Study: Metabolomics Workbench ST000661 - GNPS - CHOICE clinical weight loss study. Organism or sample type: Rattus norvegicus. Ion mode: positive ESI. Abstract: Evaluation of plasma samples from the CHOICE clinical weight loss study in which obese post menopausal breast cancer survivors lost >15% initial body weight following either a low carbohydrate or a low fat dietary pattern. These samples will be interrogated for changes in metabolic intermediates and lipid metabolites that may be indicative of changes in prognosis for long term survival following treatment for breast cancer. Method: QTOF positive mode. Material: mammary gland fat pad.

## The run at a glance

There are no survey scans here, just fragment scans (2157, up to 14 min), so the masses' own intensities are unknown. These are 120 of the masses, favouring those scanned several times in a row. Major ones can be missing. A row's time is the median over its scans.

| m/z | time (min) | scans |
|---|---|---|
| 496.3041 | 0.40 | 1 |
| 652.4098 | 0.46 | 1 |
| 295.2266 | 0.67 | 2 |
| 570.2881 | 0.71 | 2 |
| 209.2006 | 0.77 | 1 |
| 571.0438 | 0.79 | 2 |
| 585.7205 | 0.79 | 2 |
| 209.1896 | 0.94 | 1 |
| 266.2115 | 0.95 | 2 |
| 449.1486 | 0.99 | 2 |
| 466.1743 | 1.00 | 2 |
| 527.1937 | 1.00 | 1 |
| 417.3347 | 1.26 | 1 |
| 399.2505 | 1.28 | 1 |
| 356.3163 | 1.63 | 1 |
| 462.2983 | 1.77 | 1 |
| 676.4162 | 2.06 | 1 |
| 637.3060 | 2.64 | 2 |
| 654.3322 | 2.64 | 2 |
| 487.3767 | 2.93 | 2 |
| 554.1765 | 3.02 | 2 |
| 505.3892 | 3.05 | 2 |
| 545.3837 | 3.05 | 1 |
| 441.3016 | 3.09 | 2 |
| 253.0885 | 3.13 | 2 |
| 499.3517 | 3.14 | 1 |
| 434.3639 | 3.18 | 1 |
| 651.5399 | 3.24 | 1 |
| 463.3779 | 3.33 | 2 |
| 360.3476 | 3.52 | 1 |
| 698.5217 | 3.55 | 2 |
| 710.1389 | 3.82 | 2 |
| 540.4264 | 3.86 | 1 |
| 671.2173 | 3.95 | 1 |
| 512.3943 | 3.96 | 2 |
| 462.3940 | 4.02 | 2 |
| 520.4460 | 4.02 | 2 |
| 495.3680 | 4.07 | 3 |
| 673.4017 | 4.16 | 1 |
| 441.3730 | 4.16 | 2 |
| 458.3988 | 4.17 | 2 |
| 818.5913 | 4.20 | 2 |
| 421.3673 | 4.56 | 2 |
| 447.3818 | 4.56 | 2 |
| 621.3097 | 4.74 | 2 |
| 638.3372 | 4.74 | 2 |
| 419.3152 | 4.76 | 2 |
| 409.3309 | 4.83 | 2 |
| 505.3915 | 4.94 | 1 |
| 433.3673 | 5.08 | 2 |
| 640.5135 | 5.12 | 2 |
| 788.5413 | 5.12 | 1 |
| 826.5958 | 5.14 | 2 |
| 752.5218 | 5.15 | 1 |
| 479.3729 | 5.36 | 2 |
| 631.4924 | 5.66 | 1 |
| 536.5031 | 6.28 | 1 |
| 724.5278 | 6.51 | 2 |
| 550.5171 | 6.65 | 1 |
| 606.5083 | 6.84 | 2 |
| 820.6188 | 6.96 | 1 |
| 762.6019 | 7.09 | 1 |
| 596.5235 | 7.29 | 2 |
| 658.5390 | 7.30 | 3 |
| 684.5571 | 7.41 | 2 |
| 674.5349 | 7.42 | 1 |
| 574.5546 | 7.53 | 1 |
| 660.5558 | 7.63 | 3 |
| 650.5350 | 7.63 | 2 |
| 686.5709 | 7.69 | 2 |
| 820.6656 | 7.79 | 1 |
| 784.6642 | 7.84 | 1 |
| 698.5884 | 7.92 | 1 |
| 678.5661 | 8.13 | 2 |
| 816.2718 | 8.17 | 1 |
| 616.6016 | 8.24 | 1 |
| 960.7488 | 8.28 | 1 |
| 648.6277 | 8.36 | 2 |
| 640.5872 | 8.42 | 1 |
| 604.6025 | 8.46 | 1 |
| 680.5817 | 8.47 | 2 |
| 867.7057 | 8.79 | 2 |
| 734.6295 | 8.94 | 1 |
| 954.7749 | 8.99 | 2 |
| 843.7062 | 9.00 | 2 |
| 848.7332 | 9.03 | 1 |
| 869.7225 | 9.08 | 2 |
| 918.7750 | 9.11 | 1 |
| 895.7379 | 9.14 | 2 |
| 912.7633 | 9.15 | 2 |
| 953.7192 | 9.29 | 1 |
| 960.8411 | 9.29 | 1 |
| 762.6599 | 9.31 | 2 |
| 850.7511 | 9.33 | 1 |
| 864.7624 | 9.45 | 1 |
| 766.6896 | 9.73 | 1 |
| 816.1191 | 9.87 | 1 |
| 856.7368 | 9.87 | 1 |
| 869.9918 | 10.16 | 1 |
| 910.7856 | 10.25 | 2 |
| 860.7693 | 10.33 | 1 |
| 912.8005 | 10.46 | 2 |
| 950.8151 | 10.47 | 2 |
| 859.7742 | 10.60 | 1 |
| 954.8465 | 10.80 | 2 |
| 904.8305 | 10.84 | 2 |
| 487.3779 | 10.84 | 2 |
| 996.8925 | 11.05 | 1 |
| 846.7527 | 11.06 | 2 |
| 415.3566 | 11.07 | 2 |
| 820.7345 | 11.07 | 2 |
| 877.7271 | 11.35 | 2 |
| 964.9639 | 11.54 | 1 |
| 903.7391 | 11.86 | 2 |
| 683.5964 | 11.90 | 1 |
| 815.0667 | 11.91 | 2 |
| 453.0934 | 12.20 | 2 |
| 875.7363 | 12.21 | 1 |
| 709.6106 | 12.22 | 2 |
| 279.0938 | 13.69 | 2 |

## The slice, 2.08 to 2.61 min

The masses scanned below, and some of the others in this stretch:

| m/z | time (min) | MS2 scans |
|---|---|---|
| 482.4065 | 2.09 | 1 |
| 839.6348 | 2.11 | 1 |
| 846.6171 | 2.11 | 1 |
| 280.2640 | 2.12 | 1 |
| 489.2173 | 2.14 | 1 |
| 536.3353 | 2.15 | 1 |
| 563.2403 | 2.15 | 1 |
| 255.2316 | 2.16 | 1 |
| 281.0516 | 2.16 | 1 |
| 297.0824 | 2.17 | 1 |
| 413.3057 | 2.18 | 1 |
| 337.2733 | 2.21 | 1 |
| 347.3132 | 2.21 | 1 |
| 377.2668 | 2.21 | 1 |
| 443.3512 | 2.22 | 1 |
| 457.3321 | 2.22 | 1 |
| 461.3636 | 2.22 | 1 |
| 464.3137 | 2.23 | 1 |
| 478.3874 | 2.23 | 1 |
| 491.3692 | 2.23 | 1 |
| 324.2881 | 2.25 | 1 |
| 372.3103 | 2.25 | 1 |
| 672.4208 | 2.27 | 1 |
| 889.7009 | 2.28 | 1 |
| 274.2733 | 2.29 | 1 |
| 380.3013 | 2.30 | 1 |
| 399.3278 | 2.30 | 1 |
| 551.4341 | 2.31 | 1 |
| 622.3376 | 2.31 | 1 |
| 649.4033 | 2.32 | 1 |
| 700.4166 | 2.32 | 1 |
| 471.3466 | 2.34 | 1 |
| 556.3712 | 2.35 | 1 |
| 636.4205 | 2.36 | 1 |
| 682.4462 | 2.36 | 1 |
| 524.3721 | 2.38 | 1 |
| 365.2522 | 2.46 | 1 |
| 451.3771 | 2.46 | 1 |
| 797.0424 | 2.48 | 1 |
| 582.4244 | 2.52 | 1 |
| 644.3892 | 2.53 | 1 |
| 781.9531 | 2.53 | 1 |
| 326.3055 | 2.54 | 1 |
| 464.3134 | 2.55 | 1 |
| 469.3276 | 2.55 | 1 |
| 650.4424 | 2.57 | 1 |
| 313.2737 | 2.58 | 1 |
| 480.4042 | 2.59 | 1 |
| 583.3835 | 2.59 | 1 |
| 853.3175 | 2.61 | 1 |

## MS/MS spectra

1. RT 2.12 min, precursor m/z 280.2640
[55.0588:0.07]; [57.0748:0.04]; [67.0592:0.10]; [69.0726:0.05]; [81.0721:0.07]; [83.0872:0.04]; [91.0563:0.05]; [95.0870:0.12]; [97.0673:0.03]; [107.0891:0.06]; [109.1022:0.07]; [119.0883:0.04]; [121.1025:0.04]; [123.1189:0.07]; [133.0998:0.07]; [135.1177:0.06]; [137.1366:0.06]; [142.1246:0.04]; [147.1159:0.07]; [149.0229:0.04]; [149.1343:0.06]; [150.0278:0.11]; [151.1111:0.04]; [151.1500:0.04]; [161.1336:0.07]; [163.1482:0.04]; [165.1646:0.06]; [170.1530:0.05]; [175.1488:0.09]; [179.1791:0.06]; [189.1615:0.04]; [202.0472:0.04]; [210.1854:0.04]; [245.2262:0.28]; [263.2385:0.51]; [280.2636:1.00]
Composition C18H34NO+; not identified further.

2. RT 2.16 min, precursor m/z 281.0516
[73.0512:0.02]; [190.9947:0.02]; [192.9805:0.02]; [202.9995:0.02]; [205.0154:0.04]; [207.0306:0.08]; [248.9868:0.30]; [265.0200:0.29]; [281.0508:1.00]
Ion formula probably C20H10P+. Possibly formed in the source.

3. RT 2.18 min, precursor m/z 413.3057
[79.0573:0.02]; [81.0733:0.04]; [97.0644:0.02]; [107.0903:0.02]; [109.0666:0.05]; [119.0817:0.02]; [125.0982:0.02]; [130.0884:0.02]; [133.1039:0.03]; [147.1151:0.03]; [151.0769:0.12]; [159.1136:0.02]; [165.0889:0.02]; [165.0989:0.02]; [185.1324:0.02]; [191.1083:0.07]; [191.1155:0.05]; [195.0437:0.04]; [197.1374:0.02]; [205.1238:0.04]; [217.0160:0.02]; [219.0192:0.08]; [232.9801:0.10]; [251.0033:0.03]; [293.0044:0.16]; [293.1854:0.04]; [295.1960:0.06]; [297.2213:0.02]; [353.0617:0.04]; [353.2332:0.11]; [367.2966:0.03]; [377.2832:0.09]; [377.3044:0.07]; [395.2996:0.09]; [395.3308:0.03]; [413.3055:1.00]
Ion formula probably C27H41O3+.

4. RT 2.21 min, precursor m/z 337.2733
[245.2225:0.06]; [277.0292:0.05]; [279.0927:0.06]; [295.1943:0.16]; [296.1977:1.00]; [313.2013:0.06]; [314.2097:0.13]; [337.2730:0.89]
Ion formula probably C21H37O3+. This ion alone may not settle the call. Some main peaks are unassigned, so the spectrum may be mixed.

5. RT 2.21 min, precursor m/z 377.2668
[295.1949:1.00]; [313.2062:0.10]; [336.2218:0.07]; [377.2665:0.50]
Composition C21H38NaO4+; not identified further. This ion alone may not settle the call. Some main peaks are unassigned, so the spectrum may be mixed.

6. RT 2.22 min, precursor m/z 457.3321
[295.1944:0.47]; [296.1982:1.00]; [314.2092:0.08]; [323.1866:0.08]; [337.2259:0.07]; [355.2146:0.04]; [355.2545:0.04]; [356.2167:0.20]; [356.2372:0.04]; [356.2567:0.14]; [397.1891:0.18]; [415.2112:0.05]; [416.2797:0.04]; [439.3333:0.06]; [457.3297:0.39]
Ion formula probably C29H45O4+. This scan alone may not settle the call. Confidence 0.76.
Annotated peaks: 296.1982: C17H28O4+•; 457.3297: C29H45O4+ (precursor)

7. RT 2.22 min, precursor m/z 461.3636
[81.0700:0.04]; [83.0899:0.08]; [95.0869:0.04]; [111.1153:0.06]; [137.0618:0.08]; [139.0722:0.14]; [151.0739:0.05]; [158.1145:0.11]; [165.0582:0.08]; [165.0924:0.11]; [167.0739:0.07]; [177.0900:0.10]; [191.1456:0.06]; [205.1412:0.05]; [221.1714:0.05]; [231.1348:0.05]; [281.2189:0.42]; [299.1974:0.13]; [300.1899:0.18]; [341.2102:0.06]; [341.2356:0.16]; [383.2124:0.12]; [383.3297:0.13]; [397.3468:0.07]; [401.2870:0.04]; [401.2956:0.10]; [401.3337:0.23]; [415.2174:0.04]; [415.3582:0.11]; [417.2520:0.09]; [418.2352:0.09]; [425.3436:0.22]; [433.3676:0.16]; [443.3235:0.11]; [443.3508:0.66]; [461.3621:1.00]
Ion formula probably C29H49O4+.

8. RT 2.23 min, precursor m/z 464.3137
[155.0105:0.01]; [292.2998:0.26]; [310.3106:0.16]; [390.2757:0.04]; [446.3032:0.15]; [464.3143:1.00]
[M+H]+ of LPE O-18:2, C23H46NO6P. Confidence 0.95.
Annotated peaks: 155.0105: C3H8O5P+; 292.2998: C20H38N+; 310.3106: C20H40NO+; 390.2757: C20H41NO4P+ (C3H6O2 lost); 446.3032: C23H45NO5P+ (H2O lost); 464.3143: C23H47NO6P+ (precursor)

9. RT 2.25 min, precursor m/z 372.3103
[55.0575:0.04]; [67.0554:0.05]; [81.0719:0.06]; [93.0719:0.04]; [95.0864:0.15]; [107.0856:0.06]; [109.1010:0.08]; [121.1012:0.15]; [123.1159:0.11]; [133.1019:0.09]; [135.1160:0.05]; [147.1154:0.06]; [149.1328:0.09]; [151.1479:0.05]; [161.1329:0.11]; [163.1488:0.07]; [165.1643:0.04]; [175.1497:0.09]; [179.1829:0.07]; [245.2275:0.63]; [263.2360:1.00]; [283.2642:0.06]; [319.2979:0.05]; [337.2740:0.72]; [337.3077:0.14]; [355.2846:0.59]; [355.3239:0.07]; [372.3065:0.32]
Composition C21H42NO4+; not identified further. Confidence 1.00. Likely class: Fatty Acyls.
Annotated peaks: 67.0554: C5H7+; 95.0864: C7H11+; 107.0856: C8H11+; 109.1010: C8H13+; 121.1012: C9H13+; 133.1019: C10H13+; 149.1328: C11H17+; 151.1479: C11H19+; 161.1329: C12H17+; 163.1488: C12H19+; 165.1643: C12H21+; 245.2275: C18H29+; 263.2360: C18H31O+; 283.2642: C18H35O2+ (C3H7NO2 lost); 337.2740: C21H37O3+ (H2O + NH3 lost); 355.2846: C21H39O4+ (NH3 lost)

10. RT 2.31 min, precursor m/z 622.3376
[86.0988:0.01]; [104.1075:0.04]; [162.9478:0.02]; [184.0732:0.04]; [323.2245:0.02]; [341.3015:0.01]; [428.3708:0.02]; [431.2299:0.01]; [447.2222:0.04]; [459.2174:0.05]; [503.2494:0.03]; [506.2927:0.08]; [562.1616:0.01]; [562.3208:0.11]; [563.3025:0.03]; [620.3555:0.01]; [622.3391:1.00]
Losses from the precursor: C2H4O2 to 562.3208. By mass alone: 104.1075 C5H14NO+. Possible markers: 104.1075 (choline).

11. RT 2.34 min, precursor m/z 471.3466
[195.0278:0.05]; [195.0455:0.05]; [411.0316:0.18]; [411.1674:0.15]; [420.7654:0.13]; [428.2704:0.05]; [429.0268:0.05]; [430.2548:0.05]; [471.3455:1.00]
Ion formula probably C30H47O4+.

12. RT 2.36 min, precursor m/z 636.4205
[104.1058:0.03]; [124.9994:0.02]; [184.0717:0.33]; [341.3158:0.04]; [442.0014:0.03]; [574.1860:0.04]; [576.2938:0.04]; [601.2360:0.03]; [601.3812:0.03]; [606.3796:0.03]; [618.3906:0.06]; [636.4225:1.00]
Ion formula probably C32H63NO9P+. This scan alone may not settle the call.

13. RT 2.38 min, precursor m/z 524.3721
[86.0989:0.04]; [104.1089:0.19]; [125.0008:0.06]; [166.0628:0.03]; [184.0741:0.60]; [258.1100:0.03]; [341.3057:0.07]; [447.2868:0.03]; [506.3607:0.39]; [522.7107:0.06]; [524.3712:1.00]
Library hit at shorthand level: LPC 18:0 | C26H54NO7P | [M+H]+.
Annotated peaks: 125.0008: C2H6O4P+; 166.0628: C5H13NO3P+; 184.0741: C5H15NO4P+; 258.1100: C8H21NO6P+; 341.3057: C21H41O3+; 447.2868: C23H44O6P+; 506.3607: C26H53NO6P+ (H2O lost); 524.3712: C26H55NO7P+ (precursor)

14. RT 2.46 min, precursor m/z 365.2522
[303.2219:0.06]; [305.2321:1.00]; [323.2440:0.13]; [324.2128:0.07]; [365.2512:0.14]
Candidate ion formulas, none certain: C18H37O7+ 0.40. Losses from the precursor: C2H2O to 323.2440, C2H4O2 to 305.2321.

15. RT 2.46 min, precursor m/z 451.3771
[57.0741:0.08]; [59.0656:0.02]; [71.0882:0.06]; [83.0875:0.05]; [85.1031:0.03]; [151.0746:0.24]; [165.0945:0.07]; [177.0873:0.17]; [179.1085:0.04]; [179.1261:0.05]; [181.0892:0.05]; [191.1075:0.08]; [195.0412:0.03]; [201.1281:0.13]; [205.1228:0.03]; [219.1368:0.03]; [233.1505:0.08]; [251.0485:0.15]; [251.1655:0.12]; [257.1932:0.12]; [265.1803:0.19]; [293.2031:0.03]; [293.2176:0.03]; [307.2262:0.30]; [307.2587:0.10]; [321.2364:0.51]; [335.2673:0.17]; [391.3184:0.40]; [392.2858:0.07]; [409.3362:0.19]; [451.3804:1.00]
Ion formula probably C28H51O4+. This scan alone may not settle the call.

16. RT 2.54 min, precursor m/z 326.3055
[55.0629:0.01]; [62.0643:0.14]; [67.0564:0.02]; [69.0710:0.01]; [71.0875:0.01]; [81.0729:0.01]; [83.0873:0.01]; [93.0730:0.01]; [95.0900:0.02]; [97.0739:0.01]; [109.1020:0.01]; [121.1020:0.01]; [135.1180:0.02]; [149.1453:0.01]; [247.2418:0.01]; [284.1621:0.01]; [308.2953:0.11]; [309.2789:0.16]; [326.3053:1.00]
Composition C20H40NO2+; not identified further. This scan alone may not settle the call. Confidence 0.92.
Annotated peaks: 69.0710: C5H9+; 109.1020: C8H13+; 121.1020: C9H13+; 135.1180: C10H15+; 247.2418: C18H31+; 308.2953: C20H38NO+ (H2O lost); 309.2789: C20H37O2+ (NH3 lost); 326.3053: C20H40NO2+ (precursor)

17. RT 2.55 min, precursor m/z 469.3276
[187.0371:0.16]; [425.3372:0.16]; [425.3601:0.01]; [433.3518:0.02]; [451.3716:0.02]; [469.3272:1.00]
Candidate ion formulas, none certain: C23H50O7P+ 0.17. Losses from the precursor: HCl to 433.3518, CO2 to 425.3372.

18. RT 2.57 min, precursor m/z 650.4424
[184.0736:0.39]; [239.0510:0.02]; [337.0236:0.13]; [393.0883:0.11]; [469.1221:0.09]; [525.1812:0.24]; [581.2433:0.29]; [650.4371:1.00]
Ion formula probably C33H65NO9P+.

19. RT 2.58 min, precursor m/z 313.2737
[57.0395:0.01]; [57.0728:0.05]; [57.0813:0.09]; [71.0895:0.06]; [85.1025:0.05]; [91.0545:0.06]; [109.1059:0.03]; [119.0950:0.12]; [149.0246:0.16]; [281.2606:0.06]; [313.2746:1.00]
Ion formula probably C19H37O3+. Possibly formed in the source.

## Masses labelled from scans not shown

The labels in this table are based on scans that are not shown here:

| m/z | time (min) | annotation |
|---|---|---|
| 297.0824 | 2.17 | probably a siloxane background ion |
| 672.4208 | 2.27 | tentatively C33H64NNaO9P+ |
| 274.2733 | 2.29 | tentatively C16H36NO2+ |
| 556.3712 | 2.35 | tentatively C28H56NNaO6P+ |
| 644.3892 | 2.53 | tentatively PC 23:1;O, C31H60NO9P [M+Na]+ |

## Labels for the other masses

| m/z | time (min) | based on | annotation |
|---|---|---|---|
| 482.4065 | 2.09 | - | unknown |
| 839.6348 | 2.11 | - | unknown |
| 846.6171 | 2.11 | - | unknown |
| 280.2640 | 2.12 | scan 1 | probably C18H34NO+ |
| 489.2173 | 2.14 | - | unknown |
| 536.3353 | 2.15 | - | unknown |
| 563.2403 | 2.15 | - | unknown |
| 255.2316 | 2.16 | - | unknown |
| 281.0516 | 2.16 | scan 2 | tentatively C20H10P+ |
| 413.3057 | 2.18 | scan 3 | tentatively C27H41O3+ |
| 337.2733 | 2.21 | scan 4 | tentatively C21H37O3+ (the spectrum may be mixed) |
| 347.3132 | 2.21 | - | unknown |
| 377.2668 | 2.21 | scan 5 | probably C21H38NaO4+ (the spectrum may be mixed) |
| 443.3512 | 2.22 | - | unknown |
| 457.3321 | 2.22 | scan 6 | tentatively C29H45O4+ |
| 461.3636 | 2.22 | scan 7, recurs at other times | tentatively C29H49O4+ (perhaps background, or a peak's tail) |
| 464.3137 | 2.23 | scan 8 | LPE O-18:2, C23H46NO6P [M+H]+ |
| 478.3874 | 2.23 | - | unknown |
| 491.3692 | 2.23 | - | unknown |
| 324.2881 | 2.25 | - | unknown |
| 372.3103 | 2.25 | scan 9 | C21H42NO4+ |
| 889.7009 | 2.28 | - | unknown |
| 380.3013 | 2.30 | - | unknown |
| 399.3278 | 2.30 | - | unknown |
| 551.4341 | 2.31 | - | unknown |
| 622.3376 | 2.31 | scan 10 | unknown |
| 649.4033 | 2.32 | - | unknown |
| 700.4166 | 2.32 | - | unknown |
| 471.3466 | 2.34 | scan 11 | tentatively C30H47O4+ |
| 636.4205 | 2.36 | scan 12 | tentatively C32H63NO9P+ |
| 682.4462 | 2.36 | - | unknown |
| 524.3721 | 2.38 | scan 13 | putatively LPC 18:0, C26H54NO7P [M+H]+ |
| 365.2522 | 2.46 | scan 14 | unknown |
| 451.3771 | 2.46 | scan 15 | tentatively C28H51O4+ |
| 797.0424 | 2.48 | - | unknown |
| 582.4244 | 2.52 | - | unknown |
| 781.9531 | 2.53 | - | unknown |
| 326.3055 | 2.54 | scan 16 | probably C20H40NO2+ |
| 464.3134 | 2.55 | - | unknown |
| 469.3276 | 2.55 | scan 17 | unknown |
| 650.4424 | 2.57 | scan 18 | tentatively C33H65NO9P+ |
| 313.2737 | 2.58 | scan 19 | tentatively C19H37O3+ |
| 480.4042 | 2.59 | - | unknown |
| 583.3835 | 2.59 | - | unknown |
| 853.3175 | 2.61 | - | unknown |